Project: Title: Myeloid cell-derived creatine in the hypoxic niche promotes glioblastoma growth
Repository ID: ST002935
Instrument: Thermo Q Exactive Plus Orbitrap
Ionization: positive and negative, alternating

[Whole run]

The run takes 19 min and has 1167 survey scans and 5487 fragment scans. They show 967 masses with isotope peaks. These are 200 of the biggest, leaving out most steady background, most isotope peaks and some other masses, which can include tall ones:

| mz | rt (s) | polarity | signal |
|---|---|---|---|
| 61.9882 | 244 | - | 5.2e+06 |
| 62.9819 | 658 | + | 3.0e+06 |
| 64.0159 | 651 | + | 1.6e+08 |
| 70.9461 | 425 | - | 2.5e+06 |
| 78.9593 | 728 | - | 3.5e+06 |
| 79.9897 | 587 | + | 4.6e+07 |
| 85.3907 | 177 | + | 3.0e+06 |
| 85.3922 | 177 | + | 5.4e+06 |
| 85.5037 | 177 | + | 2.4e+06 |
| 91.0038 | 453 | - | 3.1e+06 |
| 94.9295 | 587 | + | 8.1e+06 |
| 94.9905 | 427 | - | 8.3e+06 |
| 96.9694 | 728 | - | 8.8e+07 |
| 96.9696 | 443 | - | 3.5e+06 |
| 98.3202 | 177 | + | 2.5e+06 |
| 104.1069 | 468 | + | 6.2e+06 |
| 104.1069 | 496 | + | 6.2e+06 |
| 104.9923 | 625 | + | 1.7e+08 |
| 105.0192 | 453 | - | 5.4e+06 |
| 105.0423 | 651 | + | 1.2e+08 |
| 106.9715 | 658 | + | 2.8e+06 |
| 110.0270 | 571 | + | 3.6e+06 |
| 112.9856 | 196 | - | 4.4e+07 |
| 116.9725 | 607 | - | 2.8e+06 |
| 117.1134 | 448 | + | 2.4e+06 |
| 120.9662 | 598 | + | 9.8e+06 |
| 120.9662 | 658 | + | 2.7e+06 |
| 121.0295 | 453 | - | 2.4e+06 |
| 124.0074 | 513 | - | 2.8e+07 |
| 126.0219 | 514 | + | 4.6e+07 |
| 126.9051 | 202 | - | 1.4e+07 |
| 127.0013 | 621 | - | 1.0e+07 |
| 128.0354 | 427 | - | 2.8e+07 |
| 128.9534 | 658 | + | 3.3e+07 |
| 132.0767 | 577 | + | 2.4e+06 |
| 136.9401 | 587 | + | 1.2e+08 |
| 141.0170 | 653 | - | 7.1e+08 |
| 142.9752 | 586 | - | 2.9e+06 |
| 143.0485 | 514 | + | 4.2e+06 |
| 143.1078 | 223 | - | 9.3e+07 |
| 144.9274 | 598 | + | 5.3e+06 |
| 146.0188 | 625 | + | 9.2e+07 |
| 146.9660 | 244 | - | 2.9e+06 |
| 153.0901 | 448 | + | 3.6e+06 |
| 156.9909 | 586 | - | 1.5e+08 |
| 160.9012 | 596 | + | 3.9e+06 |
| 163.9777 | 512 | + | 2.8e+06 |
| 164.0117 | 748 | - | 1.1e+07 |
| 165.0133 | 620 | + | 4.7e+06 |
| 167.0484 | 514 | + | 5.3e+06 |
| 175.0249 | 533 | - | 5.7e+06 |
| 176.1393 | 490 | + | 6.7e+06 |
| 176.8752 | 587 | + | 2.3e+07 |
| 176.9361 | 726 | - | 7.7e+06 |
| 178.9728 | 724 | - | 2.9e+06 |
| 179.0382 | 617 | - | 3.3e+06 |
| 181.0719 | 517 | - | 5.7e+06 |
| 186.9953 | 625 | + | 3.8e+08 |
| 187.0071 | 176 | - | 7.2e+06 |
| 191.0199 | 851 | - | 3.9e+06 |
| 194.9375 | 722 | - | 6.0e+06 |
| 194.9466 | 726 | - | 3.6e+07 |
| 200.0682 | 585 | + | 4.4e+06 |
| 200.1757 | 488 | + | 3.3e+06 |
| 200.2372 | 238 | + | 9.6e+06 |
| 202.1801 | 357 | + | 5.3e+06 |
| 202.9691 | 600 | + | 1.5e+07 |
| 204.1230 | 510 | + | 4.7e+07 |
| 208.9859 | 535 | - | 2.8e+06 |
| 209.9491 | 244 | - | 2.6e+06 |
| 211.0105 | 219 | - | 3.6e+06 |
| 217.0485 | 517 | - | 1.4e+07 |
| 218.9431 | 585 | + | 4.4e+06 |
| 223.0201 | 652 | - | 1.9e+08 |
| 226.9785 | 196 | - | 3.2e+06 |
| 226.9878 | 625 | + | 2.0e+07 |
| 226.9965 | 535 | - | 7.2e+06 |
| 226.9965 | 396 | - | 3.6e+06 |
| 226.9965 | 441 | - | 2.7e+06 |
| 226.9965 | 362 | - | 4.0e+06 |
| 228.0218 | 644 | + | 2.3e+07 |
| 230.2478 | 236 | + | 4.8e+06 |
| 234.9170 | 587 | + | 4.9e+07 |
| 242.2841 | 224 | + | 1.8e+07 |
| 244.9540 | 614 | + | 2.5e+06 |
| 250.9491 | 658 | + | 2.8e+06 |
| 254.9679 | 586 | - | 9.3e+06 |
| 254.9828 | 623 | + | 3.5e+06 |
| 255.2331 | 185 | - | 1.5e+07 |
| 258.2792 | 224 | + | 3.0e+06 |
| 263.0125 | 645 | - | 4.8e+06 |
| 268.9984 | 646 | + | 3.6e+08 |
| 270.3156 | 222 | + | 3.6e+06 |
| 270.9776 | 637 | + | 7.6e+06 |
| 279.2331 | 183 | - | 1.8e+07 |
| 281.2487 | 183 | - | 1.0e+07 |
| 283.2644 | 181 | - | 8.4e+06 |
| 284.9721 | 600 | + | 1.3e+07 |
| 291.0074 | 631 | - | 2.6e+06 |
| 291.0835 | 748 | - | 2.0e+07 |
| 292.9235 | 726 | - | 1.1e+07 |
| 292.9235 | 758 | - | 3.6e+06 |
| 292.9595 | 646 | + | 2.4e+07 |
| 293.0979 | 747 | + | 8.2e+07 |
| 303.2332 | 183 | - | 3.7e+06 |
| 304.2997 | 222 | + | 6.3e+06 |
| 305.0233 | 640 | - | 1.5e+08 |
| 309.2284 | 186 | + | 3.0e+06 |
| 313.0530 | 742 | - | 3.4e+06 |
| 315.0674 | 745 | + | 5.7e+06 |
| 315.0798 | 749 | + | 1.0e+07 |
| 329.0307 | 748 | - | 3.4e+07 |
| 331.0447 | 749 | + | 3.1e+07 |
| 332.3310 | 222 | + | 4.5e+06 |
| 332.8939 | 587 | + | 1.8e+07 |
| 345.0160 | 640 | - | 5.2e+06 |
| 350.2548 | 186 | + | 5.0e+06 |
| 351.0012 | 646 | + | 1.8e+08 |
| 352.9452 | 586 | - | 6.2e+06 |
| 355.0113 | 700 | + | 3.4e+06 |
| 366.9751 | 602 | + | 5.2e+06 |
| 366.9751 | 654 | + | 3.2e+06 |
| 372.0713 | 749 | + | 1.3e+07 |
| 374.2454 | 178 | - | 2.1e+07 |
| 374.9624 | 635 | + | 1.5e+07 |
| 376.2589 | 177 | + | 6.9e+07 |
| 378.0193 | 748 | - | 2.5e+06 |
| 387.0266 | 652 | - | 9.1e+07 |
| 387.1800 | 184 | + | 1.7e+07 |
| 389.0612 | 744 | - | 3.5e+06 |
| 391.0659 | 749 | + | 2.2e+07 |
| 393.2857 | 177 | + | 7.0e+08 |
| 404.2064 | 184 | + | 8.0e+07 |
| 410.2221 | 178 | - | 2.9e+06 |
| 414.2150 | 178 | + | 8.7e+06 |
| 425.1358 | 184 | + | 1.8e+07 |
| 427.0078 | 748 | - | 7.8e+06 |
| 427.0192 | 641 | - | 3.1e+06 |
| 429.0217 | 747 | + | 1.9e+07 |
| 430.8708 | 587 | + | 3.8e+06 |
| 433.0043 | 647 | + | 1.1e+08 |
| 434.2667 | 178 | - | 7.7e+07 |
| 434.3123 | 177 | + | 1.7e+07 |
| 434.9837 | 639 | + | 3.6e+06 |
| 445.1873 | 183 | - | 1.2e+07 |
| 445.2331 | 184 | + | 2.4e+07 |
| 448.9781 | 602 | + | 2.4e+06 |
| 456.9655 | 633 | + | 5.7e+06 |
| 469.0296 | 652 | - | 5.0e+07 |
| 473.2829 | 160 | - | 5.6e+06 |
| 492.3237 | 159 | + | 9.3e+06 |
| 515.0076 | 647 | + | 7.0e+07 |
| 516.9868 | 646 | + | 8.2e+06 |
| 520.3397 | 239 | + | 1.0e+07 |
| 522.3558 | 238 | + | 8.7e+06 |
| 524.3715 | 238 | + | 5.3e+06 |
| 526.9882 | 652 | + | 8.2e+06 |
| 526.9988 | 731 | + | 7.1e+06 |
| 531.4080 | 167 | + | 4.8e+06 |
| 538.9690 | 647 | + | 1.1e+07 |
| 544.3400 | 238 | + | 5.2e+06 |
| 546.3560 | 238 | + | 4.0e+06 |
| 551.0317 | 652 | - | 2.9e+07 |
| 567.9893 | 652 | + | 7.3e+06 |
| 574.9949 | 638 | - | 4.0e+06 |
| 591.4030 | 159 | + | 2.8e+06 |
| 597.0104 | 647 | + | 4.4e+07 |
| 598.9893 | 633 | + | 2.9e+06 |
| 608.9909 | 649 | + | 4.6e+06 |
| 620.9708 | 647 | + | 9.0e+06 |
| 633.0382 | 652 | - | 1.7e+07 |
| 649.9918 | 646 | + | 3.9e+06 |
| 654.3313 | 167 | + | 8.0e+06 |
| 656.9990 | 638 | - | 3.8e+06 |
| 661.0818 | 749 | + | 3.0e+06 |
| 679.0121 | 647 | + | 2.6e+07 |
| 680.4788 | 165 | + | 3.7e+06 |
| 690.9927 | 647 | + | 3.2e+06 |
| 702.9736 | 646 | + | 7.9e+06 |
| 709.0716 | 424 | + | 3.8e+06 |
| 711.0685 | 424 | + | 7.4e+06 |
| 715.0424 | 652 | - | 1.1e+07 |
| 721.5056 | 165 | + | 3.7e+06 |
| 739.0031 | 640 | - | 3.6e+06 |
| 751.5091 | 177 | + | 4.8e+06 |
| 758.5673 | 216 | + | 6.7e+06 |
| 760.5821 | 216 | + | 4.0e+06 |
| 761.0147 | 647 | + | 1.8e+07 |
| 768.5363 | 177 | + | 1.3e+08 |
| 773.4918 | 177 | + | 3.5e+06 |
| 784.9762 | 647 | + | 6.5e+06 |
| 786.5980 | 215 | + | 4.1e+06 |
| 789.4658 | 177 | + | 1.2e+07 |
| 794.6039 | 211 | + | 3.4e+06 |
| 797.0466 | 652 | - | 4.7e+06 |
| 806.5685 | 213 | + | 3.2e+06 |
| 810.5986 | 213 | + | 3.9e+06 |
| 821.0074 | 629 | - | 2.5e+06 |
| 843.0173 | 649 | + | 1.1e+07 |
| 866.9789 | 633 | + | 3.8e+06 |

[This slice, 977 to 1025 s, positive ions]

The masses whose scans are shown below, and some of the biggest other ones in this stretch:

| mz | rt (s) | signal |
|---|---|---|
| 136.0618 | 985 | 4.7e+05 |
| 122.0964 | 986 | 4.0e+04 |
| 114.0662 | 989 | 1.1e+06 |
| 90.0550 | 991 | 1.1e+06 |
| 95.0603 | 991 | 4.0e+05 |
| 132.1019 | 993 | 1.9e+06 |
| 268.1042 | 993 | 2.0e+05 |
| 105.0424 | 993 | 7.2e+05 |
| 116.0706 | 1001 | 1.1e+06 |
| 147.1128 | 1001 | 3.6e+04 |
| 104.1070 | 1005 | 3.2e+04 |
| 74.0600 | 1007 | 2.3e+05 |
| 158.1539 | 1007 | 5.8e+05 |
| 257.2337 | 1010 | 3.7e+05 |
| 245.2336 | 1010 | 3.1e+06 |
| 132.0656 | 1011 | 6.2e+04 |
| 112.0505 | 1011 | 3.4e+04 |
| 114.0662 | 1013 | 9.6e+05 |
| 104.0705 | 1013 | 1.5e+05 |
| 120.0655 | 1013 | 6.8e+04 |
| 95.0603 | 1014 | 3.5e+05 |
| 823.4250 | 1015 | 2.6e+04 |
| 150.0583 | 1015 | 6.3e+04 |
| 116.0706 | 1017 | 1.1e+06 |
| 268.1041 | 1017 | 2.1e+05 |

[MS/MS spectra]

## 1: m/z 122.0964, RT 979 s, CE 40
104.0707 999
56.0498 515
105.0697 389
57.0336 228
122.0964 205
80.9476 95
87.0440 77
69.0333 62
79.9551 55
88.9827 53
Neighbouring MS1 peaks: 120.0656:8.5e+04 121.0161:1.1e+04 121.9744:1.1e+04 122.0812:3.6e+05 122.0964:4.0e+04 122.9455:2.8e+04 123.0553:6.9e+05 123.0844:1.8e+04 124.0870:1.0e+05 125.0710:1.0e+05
The ion is C8H12N+. The spectrum may be mixed.

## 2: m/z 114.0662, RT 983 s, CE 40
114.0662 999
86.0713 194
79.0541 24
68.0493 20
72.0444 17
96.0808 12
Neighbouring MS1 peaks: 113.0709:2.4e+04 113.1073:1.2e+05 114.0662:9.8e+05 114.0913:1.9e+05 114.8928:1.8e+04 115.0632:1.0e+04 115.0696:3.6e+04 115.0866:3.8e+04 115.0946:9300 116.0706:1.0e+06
Likely formula C4H7N3O ([M+H]+, ion C4H8N3O+). Estimated probability 0.89.
Chance of each structure for C4H7N3O [M+H]+:
Creatinine, Cn1cc(O)nc1N, p=0.14
other, p=0.86

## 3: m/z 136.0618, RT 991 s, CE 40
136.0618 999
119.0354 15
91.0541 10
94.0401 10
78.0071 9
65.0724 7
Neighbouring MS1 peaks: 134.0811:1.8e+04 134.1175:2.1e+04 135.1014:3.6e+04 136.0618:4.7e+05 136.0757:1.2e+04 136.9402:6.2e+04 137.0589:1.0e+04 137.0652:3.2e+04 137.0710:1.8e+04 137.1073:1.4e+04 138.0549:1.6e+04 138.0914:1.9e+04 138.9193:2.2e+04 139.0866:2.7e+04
The ion is C5H6N5+.

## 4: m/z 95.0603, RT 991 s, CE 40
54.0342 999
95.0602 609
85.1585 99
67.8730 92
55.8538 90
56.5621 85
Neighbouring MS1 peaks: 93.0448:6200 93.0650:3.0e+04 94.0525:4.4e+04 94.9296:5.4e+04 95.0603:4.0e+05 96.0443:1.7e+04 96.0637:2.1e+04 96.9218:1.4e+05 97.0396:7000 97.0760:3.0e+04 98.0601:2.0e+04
The ion is C5H7N2+. This scan alone may not settle the call. Estimated probability 0.96.

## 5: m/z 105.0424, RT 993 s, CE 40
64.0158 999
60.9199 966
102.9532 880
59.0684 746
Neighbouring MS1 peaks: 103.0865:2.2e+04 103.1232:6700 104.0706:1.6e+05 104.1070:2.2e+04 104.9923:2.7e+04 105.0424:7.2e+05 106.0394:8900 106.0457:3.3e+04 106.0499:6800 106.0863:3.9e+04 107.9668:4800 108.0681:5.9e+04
Tentative composition C4H6N2Na+. Some main peaks are unassigned, so the spectrum may be mixed.

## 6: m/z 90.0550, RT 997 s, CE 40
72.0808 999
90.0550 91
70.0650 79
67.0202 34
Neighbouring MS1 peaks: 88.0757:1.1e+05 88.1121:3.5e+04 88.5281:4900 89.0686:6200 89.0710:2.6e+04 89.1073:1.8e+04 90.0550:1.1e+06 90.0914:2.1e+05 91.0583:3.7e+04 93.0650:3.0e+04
The ion is C3H8NO2+. Some main peaks are unassigned, so the spectrum may be mixed.

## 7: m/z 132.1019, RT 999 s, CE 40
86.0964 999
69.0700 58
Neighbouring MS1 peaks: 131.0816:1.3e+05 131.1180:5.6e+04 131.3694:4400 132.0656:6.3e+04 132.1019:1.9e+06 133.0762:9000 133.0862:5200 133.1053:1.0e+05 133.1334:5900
Tentatively Isoleucine, CCC(C)C(N)C(=O)O or a related isomer (C6H13NO2, [M+H]+). Estimated probability 0.53. Class: Carboxylic acids and derivatives.

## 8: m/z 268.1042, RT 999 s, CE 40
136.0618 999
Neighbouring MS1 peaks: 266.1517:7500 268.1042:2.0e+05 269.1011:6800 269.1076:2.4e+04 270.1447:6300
The ion is C10H14N5O4+. Estimated probability 0.92.
Chance of each structure for C10H13N5O4 [M+H]+:
2-(hydroxymethyl)-5-(2-imino-1H-purin-9-yl)oxolane-3,4-diol, N=c1nc2c(c[nH]1)ncn2C1OC(CO)C(O)C1O, p=0.14
Adenosine, Nc1ncnc2c1ncn2C1OC(CO)C(O)C1O, p=0.08
2-(6-aminopurin-9-yl)oxane-3,4,5-triol, Nc1ncnc2c1ncn2C1OCC(O)C(O)C1O, p=0.04
other, p=0.74

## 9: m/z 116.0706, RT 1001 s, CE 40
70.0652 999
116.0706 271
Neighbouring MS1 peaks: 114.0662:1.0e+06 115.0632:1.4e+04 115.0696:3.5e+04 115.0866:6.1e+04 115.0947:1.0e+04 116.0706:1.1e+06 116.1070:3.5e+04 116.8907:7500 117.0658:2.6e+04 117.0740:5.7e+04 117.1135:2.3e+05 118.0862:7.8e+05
Likely Proline, O=C(O)C1CCCN1 or a close isomer (C5H9NO2, [M+H]+). Estimated probability 0.84. Class: Carboxylic acids and derivatives.
Chance of each structure for C5H9NO2 [M+H]+:
Proline, O=C(O)C1CCCN1, p=0.49
other, p=0.51

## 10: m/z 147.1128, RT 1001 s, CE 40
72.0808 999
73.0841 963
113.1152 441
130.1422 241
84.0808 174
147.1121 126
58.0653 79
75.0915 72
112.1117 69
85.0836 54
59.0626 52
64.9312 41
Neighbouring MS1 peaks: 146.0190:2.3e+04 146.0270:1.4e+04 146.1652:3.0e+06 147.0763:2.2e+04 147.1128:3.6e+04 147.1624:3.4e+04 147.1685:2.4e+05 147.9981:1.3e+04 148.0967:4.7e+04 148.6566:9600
The ion is C6H15N2O2+. Some main peaks are unassigned, so the spectrum may be mixed. The spectrum may be mixed.

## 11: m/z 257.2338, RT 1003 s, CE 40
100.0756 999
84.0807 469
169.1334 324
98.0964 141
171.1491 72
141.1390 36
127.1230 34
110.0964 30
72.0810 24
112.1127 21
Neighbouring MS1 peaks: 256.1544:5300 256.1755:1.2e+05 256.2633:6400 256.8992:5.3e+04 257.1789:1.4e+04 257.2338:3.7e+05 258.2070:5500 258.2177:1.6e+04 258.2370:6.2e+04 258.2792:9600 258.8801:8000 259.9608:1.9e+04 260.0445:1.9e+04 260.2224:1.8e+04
Likely formula C13H28N4O ([M+H]+, ion C13H29N4O+). Estimated probability 0.74.

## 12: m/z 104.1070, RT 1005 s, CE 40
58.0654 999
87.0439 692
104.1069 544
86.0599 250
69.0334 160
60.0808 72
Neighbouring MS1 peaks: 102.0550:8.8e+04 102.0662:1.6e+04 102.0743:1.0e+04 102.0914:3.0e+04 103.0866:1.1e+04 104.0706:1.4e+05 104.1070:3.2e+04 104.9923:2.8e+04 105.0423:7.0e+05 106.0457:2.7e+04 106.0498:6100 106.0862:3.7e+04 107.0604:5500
Likely Choline, C[N+](C)(C)CCO or a close isomer (C5H14NO, [M]+). The spectrum may be mixed.

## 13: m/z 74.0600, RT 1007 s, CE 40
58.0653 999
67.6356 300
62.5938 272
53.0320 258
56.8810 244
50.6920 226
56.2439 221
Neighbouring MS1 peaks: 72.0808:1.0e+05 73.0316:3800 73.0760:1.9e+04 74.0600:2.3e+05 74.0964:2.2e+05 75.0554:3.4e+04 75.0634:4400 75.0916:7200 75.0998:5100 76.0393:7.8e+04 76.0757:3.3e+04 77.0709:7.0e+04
The ion is C3H8NO+. Some main peaks are unassigned, so the spectrum may be mixed. The spectrum may be mixed.

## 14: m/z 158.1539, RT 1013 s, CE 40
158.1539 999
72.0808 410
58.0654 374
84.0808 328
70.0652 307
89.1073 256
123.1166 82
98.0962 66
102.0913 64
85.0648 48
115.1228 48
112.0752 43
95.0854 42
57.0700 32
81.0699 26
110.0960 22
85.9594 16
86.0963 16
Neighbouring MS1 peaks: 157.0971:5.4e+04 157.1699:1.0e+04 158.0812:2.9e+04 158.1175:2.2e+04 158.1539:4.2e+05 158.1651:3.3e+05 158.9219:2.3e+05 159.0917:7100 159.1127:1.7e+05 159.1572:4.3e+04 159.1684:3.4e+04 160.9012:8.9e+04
Likely formula C9H19NO ([M+H]+, ion C9H20NO+). Estimated probability 0.74.
Chance of each structure for C9H19NO [M+H]+:
2,2,6,6-Tetramethyl-4-piperidinol, CC1(C)CC(O)CC(C)(C)N1, p=0.44
other, p=0.56

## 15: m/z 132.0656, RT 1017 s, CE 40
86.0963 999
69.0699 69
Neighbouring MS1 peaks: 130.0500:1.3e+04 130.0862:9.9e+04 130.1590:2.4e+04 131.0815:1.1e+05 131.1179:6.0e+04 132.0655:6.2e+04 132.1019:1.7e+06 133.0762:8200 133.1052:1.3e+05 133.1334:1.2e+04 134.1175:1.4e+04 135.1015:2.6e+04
Tentative composition C5H10NO3+. This spectrum alone may not be enough to confirm it. Some main peaks are unassigned, so the spectrum may be mixed. The spectrum may be mixed.

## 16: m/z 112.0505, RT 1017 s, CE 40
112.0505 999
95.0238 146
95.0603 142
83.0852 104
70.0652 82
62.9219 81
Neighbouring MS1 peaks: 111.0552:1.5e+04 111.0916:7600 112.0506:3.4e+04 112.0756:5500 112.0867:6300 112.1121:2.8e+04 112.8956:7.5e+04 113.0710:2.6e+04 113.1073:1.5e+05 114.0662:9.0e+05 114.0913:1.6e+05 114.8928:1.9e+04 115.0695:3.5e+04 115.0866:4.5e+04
Likely formula C4H5N3O ([M+H]+, ion C4H6N3O+). The spectrum may be mixed.

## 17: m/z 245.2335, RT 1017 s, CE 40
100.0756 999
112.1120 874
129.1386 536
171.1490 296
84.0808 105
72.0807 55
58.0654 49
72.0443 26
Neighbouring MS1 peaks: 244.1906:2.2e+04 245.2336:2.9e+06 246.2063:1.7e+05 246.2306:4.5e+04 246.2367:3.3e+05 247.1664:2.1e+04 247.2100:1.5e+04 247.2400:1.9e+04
C12H28N4O, seen as [M+H]+. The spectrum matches N1-acetylspermine, CC(=O)NCCCNCCCCNCCCN (MSI level 2).

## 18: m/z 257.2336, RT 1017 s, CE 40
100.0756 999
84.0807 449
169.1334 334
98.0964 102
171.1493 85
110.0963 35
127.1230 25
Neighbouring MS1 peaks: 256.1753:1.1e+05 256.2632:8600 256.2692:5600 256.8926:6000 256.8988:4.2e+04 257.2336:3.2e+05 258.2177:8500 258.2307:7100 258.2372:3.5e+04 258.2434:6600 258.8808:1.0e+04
Likely formula C13H28N4O ([M+H]+, ion C13H29N4O+). Estimated probability 0.74.

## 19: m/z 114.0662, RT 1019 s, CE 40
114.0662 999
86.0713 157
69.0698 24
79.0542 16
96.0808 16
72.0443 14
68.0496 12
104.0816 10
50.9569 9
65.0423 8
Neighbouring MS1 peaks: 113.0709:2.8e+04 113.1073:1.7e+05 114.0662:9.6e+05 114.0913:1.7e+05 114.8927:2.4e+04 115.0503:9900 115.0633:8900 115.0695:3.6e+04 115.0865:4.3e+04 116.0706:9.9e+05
Tentatively Creatinine, CN1CC(=O)NC1=N or a related isomer (C4H7N3O, [M+H]+). Estimated probability 0.53. Class: Carboxylic acids and derivatives.
Chance of each structure:
Creatinine, CN1CC(=O)NC1=N as [M+H]+, p=0.37
Creatine, CN(CC(=O)O)C(=N)N as [M+H-H2O]+, p=0.07
other, p=0.56

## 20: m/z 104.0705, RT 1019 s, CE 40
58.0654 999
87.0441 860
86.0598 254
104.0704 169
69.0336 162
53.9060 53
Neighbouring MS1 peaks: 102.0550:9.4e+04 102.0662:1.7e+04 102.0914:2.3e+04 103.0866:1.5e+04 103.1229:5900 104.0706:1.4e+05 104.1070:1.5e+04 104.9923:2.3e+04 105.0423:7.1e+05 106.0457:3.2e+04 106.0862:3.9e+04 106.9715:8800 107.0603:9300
Likely formula C4H9NO2 ([M+H]+, ion C4H10NO2+). Estimated probability 0.99.
Chance of each structure for C4H9NO2 [M+H]+:
gamma-Aminobutyric acid, NCCCC(=O)O, p=0.19
other, p=0.81

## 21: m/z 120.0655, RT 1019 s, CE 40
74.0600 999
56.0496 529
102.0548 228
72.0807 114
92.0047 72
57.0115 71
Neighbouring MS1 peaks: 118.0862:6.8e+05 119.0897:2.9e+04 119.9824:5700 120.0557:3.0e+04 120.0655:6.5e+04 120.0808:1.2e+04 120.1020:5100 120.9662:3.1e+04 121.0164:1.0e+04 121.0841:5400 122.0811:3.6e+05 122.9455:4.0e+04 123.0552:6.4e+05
Likely formula C4H9NO3 ([M+H]+, ion C4H10NO3+). Estimated probability 0.99.
Chance of each structure for C4H9NO3 [M+H]+:
threonine, CC(O)C(N)C(=O)O, p=0.16
other, p=0.84

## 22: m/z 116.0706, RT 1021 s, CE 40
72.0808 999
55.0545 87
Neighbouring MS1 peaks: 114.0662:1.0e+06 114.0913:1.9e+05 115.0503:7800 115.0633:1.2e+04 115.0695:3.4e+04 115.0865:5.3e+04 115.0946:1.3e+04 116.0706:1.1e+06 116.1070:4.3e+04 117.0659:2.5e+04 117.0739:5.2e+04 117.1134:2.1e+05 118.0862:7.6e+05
The ion is C5H10NO2+. Estimated probability 1.00.

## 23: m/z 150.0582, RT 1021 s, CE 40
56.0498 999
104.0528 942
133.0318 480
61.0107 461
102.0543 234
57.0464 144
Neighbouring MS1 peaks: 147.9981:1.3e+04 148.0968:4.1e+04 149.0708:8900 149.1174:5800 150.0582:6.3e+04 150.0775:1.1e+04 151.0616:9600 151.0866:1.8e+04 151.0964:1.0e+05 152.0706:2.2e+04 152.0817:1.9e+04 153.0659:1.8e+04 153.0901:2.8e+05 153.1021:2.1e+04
C5H11NO2S, seen as [M+H]+. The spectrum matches Methionine, CSCCC(N)C(=O)O (MSI level 2).

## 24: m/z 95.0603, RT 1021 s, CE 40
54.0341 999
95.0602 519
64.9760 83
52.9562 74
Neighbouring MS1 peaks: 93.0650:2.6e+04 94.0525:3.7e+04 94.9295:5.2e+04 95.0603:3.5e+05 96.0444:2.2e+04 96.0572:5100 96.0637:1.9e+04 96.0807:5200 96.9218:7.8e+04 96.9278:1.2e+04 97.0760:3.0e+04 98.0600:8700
The ion is C5H7N2+. Estimated probability 0.99.

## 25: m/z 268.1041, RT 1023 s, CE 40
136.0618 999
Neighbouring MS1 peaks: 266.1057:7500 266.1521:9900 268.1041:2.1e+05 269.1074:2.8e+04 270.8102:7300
The ion is C10H14N5O4+. Estimated probability 0.95.
Chance of each structure for C10H13N5O4 [M+H]+:
2-(hydroxymethyl)-5-(2-imino-1H-purin-9-yl)oxolane-3,4-diol, N=c1nc2c(c[nH]1)ncn2C1OC(CO)C(O)C1O, p=0.23
Adenosine, Nc1ncnc2c1ncn2C1OC(CO)C(O)C1O, p=0.08
Nc1nncc2c1ncn2C1OC(CO)C(O)C1O, p=0.05
other, p=0.64

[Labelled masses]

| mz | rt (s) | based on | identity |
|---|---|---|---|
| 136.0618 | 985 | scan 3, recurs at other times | probably C5H6N5+ (perhaps background, or a peak's tail) |
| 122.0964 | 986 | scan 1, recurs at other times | probably C8H12N+ (the spectrum may be mixed) (perhaps background, or a peak's tail) |
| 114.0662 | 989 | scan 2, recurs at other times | probably C4H7N3O [M+H]+ (perhaps background, or a peak's tail) |
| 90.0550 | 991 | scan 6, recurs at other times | probably C3H8NO2+ (the spectrum may be mixed) (perhaps background, or a peak's tail) |
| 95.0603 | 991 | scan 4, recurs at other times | probably C5H7N2+ (perhaps background, or a peak's tail) |
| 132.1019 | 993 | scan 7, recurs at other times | tentatively Isoleucine or an isomer, C6H13NO2 [M+H]+ (perhaps background, or a peak's tail) |
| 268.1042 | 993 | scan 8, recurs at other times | C10H14N5O4+ (perhaps background, or a peak's tail) |
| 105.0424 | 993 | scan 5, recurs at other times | tentatively C4H6N2Na+ (the spectrum may be mixed) (perhaps background, or a peak's tail) |
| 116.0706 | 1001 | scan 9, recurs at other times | likely Proline or an isomer, C5H9NO2 [M+H]+ (perhaps background, or a peak's tail) |
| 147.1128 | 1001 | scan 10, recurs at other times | probably C6H15N2O2+ (the spectrum may be mixed) (perhaps background, or a peak's tail) |
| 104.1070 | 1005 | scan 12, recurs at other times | likely Choline or an isomer, C5H14NO [M]+ (the spectrum may be mixed) (perhaps background, or a peak's tail) |
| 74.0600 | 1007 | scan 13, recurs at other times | probably C3H8NO+ (the spectrum may be mixed) (perhaps background, or a peak's tail) |
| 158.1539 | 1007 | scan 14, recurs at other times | probably C9H19NO [M+H]+ (perhaps background, or a peak's tail) |
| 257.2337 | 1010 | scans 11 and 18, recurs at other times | probably C13H28N4O [M+H]+ (perhaps background, or a peak's tail) |
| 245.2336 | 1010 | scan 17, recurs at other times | putatively N1-acetylspermine, C12H28N4O [M+H]+ (perhaps background, or a peak's tail) |
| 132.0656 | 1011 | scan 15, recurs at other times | tentatively C5H10NO3+ (the spectrum may be mixed) (perhaps background, or a peak's tail) |
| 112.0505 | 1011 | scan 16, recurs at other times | probably C4H5N3O [M+H]+ (the spectrum may be mixed) (perhaps background, or a peak's tail) |
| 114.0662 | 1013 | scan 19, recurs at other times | tentatively Creatinine or an isomer, C4H7N3O [M+H]+ (perhaps background, or a peak's tail) |
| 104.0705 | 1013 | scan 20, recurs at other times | probably C4H9NO2 [M+H]+ (perhaps background, or a peak's tail) |
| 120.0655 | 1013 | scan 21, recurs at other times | probably C4H9NO3 [M+H]+ (perhaps background, or a peak's tail) |
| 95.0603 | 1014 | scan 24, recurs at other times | C5H7N2+ (perhaps background, or a peak's tail) |
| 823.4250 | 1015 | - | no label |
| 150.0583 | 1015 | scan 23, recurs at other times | putatively Methionine, C5H11NO2S [M+H]+ (perhaps background, or a peak's tail) |
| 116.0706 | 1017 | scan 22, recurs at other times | C5H10NO2+ (perhaps background, or a peak's tail) |
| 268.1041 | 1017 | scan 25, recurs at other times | C10H14N5O4+ (perhaps background, or a peak's tail) |